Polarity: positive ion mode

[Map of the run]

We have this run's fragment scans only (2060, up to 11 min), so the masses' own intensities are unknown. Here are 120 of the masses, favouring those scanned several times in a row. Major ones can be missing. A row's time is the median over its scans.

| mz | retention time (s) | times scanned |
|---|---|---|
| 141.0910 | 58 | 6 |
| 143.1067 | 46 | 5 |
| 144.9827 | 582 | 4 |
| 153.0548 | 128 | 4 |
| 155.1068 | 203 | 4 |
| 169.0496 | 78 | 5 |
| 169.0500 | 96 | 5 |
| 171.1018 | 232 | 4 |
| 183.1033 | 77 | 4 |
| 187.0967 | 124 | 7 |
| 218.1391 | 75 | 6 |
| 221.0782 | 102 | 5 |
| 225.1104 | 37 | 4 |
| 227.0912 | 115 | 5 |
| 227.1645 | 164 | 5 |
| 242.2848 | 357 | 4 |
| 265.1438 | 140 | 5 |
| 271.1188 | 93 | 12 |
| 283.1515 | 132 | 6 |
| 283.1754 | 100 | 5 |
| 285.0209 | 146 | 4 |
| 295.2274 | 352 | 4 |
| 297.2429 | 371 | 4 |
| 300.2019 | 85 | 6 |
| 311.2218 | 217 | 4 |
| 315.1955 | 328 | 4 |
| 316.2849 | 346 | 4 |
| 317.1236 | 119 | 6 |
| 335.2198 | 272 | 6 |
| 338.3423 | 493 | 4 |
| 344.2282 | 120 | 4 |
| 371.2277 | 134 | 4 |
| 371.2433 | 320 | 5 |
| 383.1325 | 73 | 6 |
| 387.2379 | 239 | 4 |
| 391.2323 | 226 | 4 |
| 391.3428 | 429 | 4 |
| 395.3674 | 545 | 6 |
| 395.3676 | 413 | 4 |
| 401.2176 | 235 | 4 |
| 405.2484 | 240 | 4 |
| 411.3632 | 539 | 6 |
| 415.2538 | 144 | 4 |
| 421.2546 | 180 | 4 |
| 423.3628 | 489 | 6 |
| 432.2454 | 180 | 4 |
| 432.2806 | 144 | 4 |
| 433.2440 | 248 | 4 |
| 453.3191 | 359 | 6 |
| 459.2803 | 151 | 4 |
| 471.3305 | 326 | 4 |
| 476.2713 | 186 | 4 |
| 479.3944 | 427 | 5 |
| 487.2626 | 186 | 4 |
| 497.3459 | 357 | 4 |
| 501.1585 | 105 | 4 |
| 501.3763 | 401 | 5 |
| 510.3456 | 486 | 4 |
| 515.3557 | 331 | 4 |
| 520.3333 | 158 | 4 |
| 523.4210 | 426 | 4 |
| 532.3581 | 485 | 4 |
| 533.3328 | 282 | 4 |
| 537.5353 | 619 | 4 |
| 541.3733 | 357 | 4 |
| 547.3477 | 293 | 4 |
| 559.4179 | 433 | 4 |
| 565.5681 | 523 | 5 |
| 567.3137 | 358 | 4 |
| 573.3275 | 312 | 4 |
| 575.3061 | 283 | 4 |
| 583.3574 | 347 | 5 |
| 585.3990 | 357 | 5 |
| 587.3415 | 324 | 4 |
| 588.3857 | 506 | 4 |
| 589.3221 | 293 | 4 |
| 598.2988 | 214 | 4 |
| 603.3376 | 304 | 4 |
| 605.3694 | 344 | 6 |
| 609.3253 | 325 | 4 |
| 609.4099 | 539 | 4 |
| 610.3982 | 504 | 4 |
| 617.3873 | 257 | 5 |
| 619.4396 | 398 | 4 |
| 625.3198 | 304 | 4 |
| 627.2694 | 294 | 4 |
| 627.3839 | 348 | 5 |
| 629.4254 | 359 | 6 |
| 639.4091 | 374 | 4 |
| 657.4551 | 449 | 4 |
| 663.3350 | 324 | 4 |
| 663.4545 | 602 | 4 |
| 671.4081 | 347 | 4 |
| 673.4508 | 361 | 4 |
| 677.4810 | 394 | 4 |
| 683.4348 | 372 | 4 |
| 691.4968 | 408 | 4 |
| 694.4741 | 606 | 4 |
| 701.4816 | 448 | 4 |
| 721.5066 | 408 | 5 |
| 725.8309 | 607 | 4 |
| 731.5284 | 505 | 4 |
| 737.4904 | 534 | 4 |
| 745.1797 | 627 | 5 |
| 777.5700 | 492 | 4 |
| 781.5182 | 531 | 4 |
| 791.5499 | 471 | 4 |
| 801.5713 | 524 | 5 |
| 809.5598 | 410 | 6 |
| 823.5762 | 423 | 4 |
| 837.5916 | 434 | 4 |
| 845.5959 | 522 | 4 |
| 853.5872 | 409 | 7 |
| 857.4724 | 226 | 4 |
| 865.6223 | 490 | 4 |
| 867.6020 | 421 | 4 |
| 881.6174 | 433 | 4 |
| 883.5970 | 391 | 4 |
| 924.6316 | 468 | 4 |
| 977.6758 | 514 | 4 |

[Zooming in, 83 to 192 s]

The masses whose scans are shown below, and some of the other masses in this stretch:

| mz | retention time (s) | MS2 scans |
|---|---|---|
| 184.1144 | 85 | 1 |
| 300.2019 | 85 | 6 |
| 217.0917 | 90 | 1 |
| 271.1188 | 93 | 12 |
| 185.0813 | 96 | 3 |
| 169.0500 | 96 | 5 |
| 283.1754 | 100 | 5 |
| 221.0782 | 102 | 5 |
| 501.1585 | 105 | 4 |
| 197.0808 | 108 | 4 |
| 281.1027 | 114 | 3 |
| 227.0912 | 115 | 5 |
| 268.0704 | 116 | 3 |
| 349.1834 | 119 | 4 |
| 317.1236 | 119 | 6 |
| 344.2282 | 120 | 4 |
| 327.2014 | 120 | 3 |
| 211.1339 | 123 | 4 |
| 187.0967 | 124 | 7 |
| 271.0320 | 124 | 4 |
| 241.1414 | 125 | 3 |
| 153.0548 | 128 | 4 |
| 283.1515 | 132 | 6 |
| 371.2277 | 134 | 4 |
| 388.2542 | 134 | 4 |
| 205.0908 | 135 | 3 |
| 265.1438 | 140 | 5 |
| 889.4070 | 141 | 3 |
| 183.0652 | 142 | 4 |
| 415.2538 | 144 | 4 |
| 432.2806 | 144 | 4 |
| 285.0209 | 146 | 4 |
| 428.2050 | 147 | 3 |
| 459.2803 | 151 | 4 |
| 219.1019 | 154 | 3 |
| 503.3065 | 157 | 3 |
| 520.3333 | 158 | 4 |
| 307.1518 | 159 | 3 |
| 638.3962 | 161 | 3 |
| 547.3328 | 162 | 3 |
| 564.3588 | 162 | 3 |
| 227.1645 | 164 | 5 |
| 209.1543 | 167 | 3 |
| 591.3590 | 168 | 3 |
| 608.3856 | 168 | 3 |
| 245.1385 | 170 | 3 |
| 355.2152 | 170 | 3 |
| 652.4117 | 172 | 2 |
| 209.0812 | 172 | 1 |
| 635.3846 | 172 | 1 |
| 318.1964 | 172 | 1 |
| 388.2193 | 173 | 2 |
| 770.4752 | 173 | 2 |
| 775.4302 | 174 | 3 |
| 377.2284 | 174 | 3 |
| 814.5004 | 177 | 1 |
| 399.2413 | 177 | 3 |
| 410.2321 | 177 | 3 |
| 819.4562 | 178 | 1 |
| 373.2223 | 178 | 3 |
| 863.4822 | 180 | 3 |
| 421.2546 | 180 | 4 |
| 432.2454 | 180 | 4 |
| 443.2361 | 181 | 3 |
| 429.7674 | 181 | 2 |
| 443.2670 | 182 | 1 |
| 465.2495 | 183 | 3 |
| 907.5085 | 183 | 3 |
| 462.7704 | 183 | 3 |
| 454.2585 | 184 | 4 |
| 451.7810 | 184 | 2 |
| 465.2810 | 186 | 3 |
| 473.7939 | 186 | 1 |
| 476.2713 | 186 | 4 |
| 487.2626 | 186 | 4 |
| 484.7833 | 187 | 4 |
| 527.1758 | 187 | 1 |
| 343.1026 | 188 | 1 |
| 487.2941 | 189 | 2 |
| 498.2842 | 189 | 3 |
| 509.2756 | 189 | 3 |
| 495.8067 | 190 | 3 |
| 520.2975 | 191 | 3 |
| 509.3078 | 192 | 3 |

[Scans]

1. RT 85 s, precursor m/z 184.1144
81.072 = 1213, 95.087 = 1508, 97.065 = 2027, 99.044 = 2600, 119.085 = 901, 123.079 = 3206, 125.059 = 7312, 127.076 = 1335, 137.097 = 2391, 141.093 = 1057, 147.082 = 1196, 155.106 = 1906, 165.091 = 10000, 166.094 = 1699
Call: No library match. No formula scored well.

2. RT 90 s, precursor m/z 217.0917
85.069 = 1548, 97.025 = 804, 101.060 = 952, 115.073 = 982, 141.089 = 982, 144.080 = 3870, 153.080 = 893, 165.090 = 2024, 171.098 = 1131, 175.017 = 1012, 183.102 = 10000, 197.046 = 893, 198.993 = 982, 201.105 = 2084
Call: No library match. No formula scored well. Small ions: 144.080 C10H10N+, 101.060 C5H9O2+.

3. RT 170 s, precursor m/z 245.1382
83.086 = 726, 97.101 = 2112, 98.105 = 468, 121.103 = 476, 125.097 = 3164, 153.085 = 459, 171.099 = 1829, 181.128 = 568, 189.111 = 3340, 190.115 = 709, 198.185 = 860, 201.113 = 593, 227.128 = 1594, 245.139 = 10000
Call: Composition C12H21O5+; not identified further.

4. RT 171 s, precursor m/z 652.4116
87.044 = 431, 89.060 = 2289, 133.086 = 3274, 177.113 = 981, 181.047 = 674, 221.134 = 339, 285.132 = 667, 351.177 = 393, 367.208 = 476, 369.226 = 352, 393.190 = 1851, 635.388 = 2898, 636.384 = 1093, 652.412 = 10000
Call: Composition C28H62NO15+; not identified further. A better scan would help confirm this.

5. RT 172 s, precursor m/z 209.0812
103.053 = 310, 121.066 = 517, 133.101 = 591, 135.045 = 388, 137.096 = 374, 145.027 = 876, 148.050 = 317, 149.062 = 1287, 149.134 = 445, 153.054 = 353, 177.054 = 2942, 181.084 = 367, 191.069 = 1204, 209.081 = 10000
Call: Composition C11H13O4+; not identified further. A better scan would help confirm this.

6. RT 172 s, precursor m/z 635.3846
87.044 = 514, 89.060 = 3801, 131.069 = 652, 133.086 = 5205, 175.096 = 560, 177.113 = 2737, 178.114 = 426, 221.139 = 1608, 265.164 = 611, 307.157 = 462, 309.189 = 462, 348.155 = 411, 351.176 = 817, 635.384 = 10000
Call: [M+H]+ of C28H58O15; best candidate, uncertain: HO-PEG14-OH, OCCOCCOCCOCCOCCOCCOCCOCCOCCOCCOCCOCCOCCOCCO. Likely class: Organooxygen compounds.
Assigned peaks: 635.384 C28H59O15+ (precursor); 265.164 C12H25O6+; 221.139 C10H21O5+; 175.096 C8H15O4+; 133.086 C6H13O3+; 89.060 C4H9O2+; 87.044 C4H7O2+
Possible structures for C28H58O15 [M+H]+ (probability): HO-PEG14-OH, OCCOCCOCCOCCOCCOCCOCCOCCOCCOCCOCCOCCOCCOCCO: 0.65; none of these: 0.35

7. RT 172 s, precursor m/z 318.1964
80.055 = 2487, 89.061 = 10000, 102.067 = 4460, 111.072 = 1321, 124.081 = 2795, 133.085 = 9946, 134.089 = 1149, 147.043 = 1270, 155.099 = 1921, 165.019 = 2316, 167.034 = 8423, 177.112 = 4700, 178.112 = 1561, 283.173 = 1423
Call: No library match. No formula scored well.

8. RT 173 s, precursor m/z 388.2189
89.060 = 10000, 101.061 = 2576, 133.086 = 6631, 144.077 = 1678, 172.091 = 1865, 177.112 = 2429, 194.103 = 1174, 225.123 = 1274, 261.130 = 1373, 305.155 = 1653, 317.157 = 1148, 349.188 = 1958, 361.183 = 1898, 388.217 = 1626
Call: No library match. No formula scored well. Small ions: 144.077 C5H10N3O2+, 133.086 C6H13O3+, 89.060 C4H9O2+. Often a marker: 133.086 (polyethylene glycol unit), 89.060 (polyethylene glycol unit); isomers are possible.

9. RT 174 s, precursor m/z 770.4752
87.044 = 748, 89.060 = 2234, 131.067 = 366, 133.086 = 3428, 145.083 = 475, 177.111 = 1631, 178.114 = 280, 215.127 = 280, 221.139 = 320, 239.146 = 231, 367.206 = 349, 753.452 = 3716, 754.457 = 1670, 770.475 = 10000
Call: Best ion formula, uncertain: C33H72NO18+.

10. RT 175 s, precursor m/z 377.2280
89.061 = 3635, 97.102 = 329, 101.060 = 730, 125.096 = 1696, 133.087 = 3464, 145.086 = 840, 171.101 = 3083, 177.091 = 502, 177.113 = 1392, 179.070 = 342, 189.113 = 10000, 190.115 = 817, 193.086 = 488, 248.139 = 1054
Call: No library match. No formula scored well. Small ions: 145.086 C7H13O3+, 133.087 C6H13O3+, 101.060 C5H9O2+. Often a marker: 133.087 (polyethylene glycol unit); isomers are possible.

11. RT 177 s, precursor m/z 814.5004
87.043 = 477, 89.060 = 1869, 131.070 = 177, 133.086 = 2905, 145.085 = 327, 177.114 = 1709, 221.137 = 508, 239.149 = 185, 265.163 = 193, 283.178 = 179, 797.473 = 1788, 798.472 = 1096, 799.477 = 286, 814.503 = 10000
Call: Best ion formula, uncertain: C35H76NO19+. A better scan would help confirm this.
Assigned peaks: 814.503 C35H76NO19+ (precursor); 798.472 C34H72NO19+ loss of CH4; 797.473 C35H73O19+ loss of NH3; 239.149 C10H23O6+; 145.085 C7H13O3+; 133.086 C6H13O3+; 131.070 C6H11O3+; 89.060 C4H9O2+; 87.043 C4H7O2+

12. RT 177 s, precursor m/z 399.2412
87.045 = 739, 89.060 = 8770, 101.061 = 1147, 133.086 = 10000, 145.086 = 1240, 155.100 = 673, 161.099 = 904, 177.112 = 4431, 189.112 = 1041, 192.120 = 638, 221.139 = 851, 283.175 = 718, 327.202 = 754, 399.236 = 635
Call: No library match. Tentative formulas, best first: C18H39O7S+, score 0.09. Small ions: 145.086 C7H13O3+, 133.086 C6H13O3+, 89.060 C4H9O2+. Often a marker: 133.086 (polyethylene glycol unit), 89.060 (polyethylene glycol unit); isomers are possible.

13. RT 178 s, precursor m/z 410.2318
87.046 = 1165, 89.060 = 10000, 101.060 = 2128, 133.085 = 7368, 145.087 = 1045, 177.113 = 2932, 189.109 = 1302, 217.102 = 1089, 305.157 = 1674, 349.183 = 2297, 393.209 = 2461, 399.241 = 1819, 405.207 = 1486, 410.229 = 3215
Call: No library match. No formula scored well. Small ions: 101.060 C5H9O2+, 89.060 C4H9O2+. Often a marker: 89.060 (polyethylene glycol unit); isomers are possible.

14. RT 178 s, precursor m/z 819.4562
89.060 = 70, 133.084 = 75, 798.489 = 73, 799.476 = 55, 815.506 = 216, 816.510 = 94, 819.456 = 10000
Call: Best ion formula, uncertain: C35H72NaO19+. Another ion of the same compound would help confirm this.

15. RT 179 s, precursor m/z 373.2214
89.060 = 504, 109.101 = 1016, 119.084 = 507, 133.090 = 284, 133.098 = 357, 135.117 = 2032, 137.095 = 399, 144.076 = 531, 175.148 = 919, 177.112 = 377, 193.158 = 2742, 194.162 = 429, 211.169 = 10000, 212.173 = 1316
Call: Tentatively CC1=C(CCC(C)OC2OC(CO)C(O)C(O)C2O)C(C)(C)CC(=O)C1 or a related isomer (C19H32O7, [M+H]+).
Assigned peaks: 211.169 C13H23O2+; 193.158 C13H21O+; 175.148 C13H19+; 135.117 C10H15+; 109.101 C8H13+; 89.060 C4H9O2+

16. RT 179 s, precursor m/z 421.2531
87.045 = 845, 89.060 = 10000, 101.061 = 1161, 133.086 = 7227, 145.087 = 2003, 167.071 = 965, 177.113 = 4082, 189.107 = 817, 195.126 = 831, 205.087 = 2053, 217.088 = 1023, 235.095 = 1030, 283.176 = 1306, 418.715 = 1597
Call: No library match. No formula scored well. Small ions: 167.071 C9H11O3+, 145.087 C7H13O3+, 133.086 C6H13O3+, 89.060 C4H9O2+. Often a marker: 133.086 (polyethylene glycol unit), 89.060 (polyethylene glycol unit); isomers are possible.

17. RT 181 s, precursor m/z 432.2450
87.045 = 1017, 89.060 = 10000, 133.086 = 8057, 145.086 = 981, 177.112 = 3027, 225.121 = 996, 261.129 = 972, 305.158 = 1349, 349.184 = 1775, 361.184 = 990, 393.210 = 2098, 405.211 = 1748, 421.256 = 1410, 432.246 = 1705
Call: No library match. No formula scored well. Small ions: 145.086 C7H13O3+, 133.086 C6H13O3+, 89.060 C4H9O2+, 87.045 C4H7O2+. Often a marker: 133.086 (polyethylene glycol unit), 89.060 (polyethylene glycol unit); isomers are possible.

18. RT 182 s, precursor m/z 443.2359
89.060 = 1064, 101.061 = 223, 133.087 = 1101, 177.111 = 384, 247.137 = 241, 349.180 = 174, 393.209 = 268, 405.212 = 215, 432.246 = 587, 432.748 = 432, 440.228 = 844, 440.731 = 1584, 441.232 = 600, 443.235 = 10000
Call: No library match. No formula scored well. Small ions: 133.087 C6H13O3+, 89.060 C4H9O2+. Often a marker: 133.087 (polyethylene glycol unit), 89.060 (polyethylene glycol unit); isomers are possible.

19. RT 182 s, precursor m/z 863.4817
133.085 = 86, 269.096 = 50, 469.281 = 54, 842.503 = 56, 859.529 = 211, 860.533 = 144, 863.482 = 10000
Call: Best ion formula, uncertain: C37H76NaO20+. Another ion of the same compound would help confirm this.

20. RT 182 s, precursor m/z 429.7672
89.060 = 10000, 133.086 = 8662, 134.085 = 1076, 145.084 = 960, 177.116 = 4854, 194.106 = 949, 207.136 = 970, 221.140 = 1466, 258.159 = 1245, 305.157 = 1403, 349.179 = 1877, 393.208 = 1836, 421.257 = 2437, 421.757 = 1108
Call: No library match. No formula scored well. Small ions: 133.086 C6H13O3+, 89.060 C4H9O2+. Often a marker: 133.086 (polyethylene glycol unit), 89.060 (polyethylene glycol unit); isomers are possible.

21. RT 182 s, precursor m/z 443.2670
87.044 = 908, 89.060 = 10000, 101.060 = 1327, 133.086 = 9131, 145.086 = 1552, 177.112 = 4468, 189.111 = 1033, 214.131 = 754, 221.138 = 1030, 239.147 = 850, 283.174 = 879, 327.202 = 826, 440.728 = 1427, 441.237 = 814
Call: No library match. No formula scored well. Small ions: 145.086 C7H13O3+, 101.060 C5H9O2+, 89.060 C4H9O2+, 87.044 C4H7O2+. Often a marker: 89.060 (polyethylene glycol unit); isomers are possible.

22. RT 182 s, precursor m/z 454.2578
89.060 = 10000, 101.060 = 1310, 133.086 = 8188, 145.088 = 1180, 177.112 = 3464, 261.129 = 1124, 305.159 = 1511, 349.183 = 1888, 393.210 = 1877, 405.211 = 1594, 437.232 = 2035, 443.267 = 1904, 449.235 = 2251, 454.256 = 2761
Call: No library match. No formula scored well. Mass differences fit NH3 to 437.232. Small ions: 101.060 C5H9O2+, 89.060 C4H9O2+. Often a marker: 89.060 (polyethylene glycol unit); isomers are possible.

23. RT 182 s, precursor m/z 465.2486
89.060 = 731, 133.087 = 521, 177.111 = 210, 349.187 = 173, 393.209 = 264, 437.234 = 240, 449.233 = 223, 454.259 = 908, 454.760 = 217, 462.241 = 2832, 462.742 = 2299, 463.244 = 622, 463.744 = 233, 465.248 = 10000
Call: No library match. No formula scored well. Small ions: 133.087 C6H13O3+, 89.060 C4H9O2+. Often a marker: 133.087 (polyethylene glycol unit), 89.060 (polyethylene glycol unit); isomers are possible.

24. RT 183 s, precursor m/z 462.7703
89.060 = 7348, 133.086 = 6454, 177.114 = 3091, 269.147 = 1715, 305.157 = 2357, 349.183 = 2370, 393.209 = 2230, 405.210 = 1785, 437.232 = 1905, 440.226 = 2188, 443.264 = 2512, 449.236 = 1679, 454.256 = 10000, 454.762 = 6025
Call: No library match. No formula scored well. Small ions: 133.086 C6H13O3+, 89.060 C4H9O2+. Often a marker: 133.086 (polyethylene glycol unit), 89.060 (polyethylene glycol unit); isomers are possible.

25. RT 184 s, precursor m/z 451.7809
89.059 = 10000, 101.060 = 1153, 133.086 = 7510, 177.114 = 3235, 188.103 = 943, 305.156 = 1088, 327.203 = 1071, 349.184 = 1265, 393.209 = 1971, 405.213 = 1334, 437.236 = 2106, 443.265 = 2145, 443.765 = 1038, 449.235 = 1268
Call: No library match. No formula scored well. Small ions: 133.086 C6H13O3+, 101.060 C5H9O2+, 89.059 C4H9O2+. Often a marker: 133.086 (polyethylene glycol unit), 89.059 (polyethylene glycol unit); isomers are possible.

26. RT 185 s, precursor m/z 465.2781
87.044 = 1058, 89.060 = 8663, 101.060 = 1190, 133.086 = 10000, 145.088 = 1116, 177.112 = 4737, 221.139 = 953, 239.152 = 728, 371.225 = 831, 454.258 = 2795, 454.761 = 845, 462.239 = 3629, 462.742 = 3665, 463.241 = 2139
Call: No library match. No formula scored well. Small ions: 133.086 C6H13O3+, 101.060 C5H9O2+, 89.060 C4H9O2+, 87.044 C4H7O2+. Often a marker: 133.086 (polyethylene glycol unit), 89.060 (polyethylene glycol unit); isomers are possible.

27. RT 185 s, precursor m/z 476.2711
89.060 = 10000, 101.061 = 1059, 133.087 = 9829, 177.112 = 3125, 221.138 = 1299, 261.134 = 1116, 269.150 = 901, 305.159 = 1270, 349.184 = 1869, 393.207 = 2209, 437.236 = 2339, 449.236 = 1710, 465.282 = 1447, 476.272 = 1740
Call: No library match. No formula scored well. Small ions: 133.087 C6H13O3+, 89.060 C4H9O2+. Often a marker: 133.087 (polyethylene glycol unit), 89.060 (polyethylene glycol unit); isomers are possible.

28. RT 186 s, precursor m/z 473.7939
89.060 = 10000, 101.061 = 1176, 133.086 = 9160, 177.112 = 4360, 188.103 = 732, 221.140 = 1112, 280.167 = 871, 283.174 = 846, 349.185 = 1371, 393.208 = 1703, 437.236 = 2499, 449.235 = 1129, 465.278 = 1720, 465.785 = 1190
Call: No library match. No formula scored well. Small ions: 133.086 C6H13O3+, 89.060 C4H9O2+. Often a marker: 133.086 (polyethylene glycol unit), 89.060 (polyethylene glycol unit); isomers are possible.

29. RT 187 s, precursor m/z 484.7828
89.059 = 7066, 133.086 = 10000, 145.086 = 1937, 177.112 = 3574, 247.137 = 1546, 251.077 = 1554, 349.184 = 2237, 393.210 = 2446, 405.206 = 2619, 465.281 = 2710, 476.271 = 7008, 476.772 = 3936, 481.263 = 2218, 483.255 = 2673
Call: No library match. No formula scored well. Small ions: 145.086 C7H13O3+, 133.086 C6H13O3+, 89.059 C4H9O2+. Often a marker: 133.086 (polyethylene glycol unit), 89.059 (polyethylene glycol unit); isomers are possible.

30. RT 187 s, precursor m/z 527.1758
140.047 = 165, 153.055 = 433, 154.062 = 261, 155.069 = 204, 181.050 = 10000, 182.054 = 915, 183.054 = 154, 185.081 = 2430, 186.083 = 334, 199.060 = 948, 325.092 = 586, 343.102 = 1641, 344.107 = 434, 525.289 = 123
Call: Tentatively COc1cc(C(=O)OCC2OC(Oc3cc(OC)c(OC)c(OC)c3)C(O)C(O)C2O)cc(OC)c1O or a related isomer (C24H30O13, [M+H]+).
Assigned peaks: 343.102 C15H19O9+; 325.092 C15H17O8+; 199.060 C9H11O5+; 185.081 C9H13O4+; 181.050 C9H9O4+; 153.055 C8H9O3+
Possible structures for C24H30O13 [M+H]+ (probability): COc1cc(C(=O)OCC2OC(Oc3cc(OC)c(OC)c(OC)c3)C(O)C(O)C2O)cc(OC)c1O: 0.12; COc1cc(OC)c(OC2OC(COC(=O)c3cc(OC)c(O)c(OC)c3)C(O)C(O)C2O)c(OC)c1 (in silico): 0.04; none of these: 0.84

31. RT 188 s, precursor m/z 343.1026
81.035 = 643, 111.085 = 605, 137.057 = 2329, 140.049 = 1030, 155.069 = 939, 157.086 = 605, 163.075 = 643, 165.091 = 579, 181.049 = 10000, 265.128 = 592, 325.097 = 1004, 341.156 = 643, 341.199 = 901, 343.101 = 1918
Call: Ion C15H19O9+, likely [M+H]+ of C15H18O9; structure open.
Assigned peaks: 343.101 C15H19O9+ (precursor); 181.049 C9H9O4+; 165.091 C10H13O2+; 163.075 C10H11O2+; 157.086 C8H13O3+

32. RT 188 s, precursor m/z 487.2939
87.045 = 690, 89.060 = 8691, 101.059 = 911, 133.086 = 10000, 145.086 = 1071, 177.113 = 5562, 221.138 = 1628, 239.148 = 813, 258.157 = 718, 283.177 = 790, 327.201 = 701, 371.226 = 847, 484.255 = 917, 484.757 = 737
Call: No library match. No formula scored well. Small ions: 145.086 C7H13O3+, 133.086 C6H13O3+, 89.060 C4H9O2+, 87.045 C4H7O2+. Often a marker: 133.086 (polyethylene glycol unit), 89.060 (polyethylene glycol unit); isomers are possible.

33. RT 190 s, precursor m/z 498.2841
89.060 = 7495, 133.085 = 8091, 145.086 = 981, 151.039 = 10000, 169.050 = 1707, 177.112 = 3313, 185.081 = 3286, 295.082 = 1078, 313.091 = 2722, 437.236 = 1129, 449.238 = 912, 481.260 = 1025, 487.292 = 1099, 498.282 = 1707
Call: Best ion formula, uncertain: C29H40NO6+. A better scan would help confirm this.
Assigned peaks: 498.282 C29H40NO6+ (precursor); 481.260 C29H37O6+ loss of NH3; 185.081 C9H13O4+; 169.050 C8H9O4+; 151.039 C8H7O3+; 145.086 C7H13O3+

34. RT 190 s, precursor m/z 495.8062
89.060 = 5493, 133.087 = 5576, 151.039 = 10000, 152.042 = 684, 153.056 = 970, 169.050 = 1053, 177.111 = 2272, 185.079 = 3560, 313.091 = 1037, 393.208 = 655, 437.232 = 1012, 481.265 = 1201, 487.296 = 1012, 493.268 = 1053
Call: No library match. No formula scored well. Small ions: 133.087 C6H13O3+, 89.060 C4H9O2+. Often a marker: 133.087 (polyethylene glycol unit), 89.060 (polyethylene glycol unit); isomers are possible.

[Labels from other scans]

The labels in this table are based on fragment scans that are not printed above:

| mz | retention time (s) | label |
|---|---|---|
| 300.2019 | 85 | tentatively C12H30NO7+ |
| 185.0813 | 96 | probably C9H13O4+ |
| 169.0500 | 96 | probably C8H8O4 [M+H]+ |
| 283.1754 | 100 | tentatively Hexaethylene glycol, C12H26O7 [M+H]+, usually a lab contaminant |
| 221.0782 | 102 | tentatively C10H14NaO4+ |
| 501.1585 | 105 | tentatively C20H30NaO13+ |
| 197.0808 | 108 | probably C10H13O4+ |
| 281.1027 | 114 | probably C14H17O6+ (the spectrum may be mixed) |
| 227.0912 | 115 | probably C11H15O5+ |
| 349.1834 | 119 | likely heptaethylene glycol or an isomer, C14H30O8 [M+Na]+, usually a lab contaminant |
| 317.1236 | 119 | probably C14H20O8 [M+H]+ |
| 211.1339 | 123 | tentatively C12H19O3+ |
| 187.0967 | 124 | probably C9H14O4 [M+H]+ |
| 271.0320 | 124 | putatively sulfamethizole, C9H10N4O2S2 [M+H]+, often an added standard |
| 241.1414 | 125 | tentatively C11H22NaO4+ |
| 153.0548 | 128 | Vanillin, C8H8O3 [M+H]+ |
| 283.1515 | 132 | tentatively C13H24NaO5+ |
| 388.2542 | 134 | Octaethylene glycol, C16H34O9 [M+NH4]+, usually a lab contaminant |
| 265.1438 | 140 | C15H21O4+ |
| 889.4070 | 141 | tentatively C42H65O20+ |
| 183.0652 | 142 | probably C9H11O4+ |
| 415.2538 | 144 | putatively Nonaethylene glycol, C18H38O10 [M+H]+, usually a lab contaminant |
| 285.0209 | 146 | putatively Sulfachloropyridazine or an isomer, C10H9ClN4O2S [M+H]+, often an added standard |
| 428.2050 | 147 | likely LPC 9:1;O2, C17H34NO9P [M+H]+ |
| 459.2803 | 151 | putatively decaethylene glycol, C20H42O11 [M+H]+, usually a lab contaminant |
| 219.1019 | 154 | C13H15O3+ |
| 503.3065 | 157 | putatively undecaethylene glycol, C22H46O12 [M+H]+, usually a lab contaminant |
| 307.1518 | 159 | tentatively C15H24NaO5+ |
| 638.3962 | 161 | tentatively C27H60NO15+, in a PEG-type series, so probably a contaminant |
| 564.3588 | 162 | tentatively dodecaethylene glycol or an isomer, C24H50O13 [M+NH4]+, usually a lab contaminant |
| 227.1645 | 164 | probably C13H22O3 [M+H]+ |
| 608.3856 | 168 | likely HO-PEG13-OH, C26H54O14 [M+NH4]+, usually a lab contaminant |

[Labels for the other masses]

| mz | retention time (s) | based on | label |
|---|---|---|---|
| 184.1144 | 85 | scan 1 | unknown |
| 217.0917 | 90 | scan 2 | unknown |
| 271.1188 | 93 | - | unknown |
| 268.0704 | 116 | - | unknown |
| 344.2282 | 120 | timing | probably [M+NH4]+ of the molecule that gives 349.1834 (likely heptaethylene glycol or an isomer), usually a lab contaminant |
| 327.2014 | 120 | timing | probably [M+H]+ of the molecule that gives 349.1834 (likely heptaethylene glycol or an isomer), usually a lab contaminant |
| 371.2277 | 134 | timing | probably [M+H]+ of the molecule that gives 388.2542 (Octaethylene glycol), usually a lab contaminant |
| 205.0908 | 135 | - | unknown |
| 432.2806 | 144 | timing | probably [M+NH4]+ of the molecule that gives 415.2538 (putatively Nonaethylene glycol), usually a lab contaminant |
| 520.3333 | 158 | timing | probably [M+NH4]+ of the molecule that gives 503.3065 (putatively undecaethylene glycol), usually a lab contaminant |
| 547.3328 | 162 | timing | probably [M+H]+ of the molecule that gives 564.3588 (tentatively dodecaethylene glycol or an isomer), usually a lab contaminant |
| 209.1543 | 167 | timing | probably [M+H-H2O]+ of the molecule that gives 227.1645 (C13H22O3) |
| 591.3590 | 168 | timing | probably [M+H]+ of the molecule that gives 608.3856 (likely HO-PEG13-OH), usually a lab contaminant |
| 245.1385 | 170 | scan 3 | probably C12H21O5+ |
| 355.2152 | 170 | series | likely a PEG-type polymer or detergent, in a series 44.026 Da apart in neutral mass |
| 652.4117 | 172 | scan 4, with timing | probably [M+NH4]+ of the molecule that gives 635.3846 (tentatively HO-PEG14-OH), usually a lab contaminant |
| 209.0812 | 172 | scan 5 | probably C11H13O4+ |
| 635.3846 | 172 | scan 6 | tentatively HO-PEG14-OH, C28H58O15 [M+H]+, usually a lab contaminant |
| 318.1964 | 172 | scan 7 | unknown |
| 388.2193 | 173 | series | likely a PEG-type polymer or detergent, in a series 44.026 Da apart in neutral mass |
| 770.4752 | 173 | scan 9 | tentatively C33H72NO18+, in a PEG-type series, so probably a contaminant |
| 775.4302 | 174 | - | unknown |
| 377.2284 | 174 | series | likely a PEG-type polymer or detergent, in a series 44.026 Da apart in neutral mass |
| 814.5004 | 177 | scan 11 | tentatively C35H76NO19+, in a PEG-type series, so probably a contaminant |
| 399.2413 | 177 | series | likely a PEG-type polymer or detergent, in a series 44.026 Da apart in neutral mass |
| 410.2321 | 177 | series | likely a PEG-type polymer or detergent, in a series 44.026 Da apart in neutral mass |
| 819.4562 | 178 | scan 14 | tentatively C35H72NaO19+ |
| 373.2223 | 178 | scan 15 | tentatively CC1=C(CCC(C)OC2OC(CO)C(O)C(O)C2O)C(C)(C)CC(=O)C1 or an isomer, C19H32O7 [M+H]+ |
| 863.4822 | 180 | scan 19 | tentatively C37H76NaO20+ |
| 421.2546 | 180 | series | likely a PEG-type polymer or detergent, in a series 44.026 Da apart in neutral mass |
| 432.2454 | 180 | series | likely a PEG-type polymer or detergent, in a series 44.026 Da apart in neutral mass |
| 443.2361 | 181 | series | likely a PEG-type polymer or detergent, in a series 44.026 Da apart in neutral mass |
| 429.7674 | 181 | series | likely a PEG-type polymer or detergent, in a series 44.026 Da apart in neutral mass |
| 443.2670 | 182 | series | likely a PEG-type polymer or detergent, in a series 44.026 Da apart in neutral mass |
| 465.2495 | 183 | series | likely a PEG-type polymer or detergent, in a series 44.026 Da apart in neutral mass |
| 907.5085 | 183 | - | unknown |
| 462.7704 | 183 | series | likely a PEG-type polymer or detergent, in a series 44.026 Da apart in neutral mass |
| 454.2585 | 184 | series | likely a PEG-type polymer or detergent, in a series 44.026 Da apart in neutral mass |
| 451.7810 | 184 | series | likely a PEG-type polymer or detergent, in a series 44.026 Da apart in neutral mass |
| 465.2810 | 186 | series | likely a PEG-type polymer or detergent, in a series 44.026 Da apart in neutral mass |
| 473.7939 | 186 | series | likely a PEG-type polymer or detergent, in a series 44.026 Da apart in neutral mass |
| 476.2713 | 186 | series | likely a PEG-type polymer or detergent, in a series 44.026 Da apart in neutral mass |
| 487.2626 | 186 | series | likely a PEG-type polymer or detergent, in a series 44.026 Da apart in neutral mass |
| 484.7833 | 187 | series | likely a PEG-type polymer or detergent, in a series 44.026 Da apart in neutral mass |
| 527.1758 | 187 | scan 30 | tentatively COc1cc(C(=O)OCC2OC(Oc3cc(OC)c(OC)c(OC)c3)C(O)C(O)C2O)cc(OC)c1O or an isomer, C24H30O13 [M+H]+ |
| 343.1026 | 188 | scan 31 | probably C15H18O9 [M+H]+ |
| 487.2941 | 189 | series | likely a PEG-type polymer or detergent, in a series 44.026 Da apart in neutral mass |
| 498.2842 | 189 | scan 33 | tentatively C29H40NO6+, in a PEG-type series, so probably a contaminant |
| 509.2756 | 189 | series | likely a PEG-type polymer or detergent, in a series 44.026 Da apart in neutral mass |
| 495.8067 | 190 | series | likely a PEG-type polymer or detergent, in a series 44.026 Da apart in neutral mass |
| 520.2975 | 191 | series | likely a PEG-type polymer or detergent, in a series 44.026 Da apart in neutral mass |
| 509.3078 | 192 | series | likely a PEG-type polymer or detergent, in a series 44.026 Da apart in neutral mass |

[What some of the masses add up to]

- At 119 s, 3 masses probably come from one molecule, likely heptaethylene glycol or an isomer (C14H30O8), usually a lab contaminant: 349.1834 [M+Na]+, 327.2014 [M+H]+ and 344.2282 [M+NH4]+.
- At 134 s, 2 masses probably come from one molecule, Octaethylene glycol (C16H34O9), usually a lab contaminant: 388.2542 [M+NH4]+ and 371.2277 [M+H]+.
- At 144 s, 2 masses probably come from one molecule, putatively Nonaethylene glycol (C18H38O10), usually a lab contaminant: 415.2538 [M+H]+ and 432.2806 [M+NH4]+.
- At 157 s, 2 masses probably come from one molecule, putatively undecaethylene glycol (C22H46O12), usually a lab contaminant: 503.3065 [M+H]+ and 520.3333 [M+NH4]+.
- At 162 s, 2 masses probably come from one molecule, tentatively dodecaethylene glycol or an isomer (C24H50O13), usually a lab contaminant: 564.3588 [M+NH4]+ and 547.3328 [M+H]+.
- At 164 s, 2 masses probably come from one molecule, C13H22O3: 227.1645 [M+H]+ and 209.1543 [M+H-H2O]+.
- At 168 s, 2 masses probably come from one molecule, likely HO-PEG13-OH (C26H54O14), usually a lab contaminant: 608.3856 [M+NH4]+ and 591.3590 [M+H]+.
- At 172 s, 2 masses probably come from one molecule, tentatively HO-PEG14-OH (C28H58O15), usually a lab contaminant: 635.3846 [M+H]+ and 652.4117 [M+NH4]+.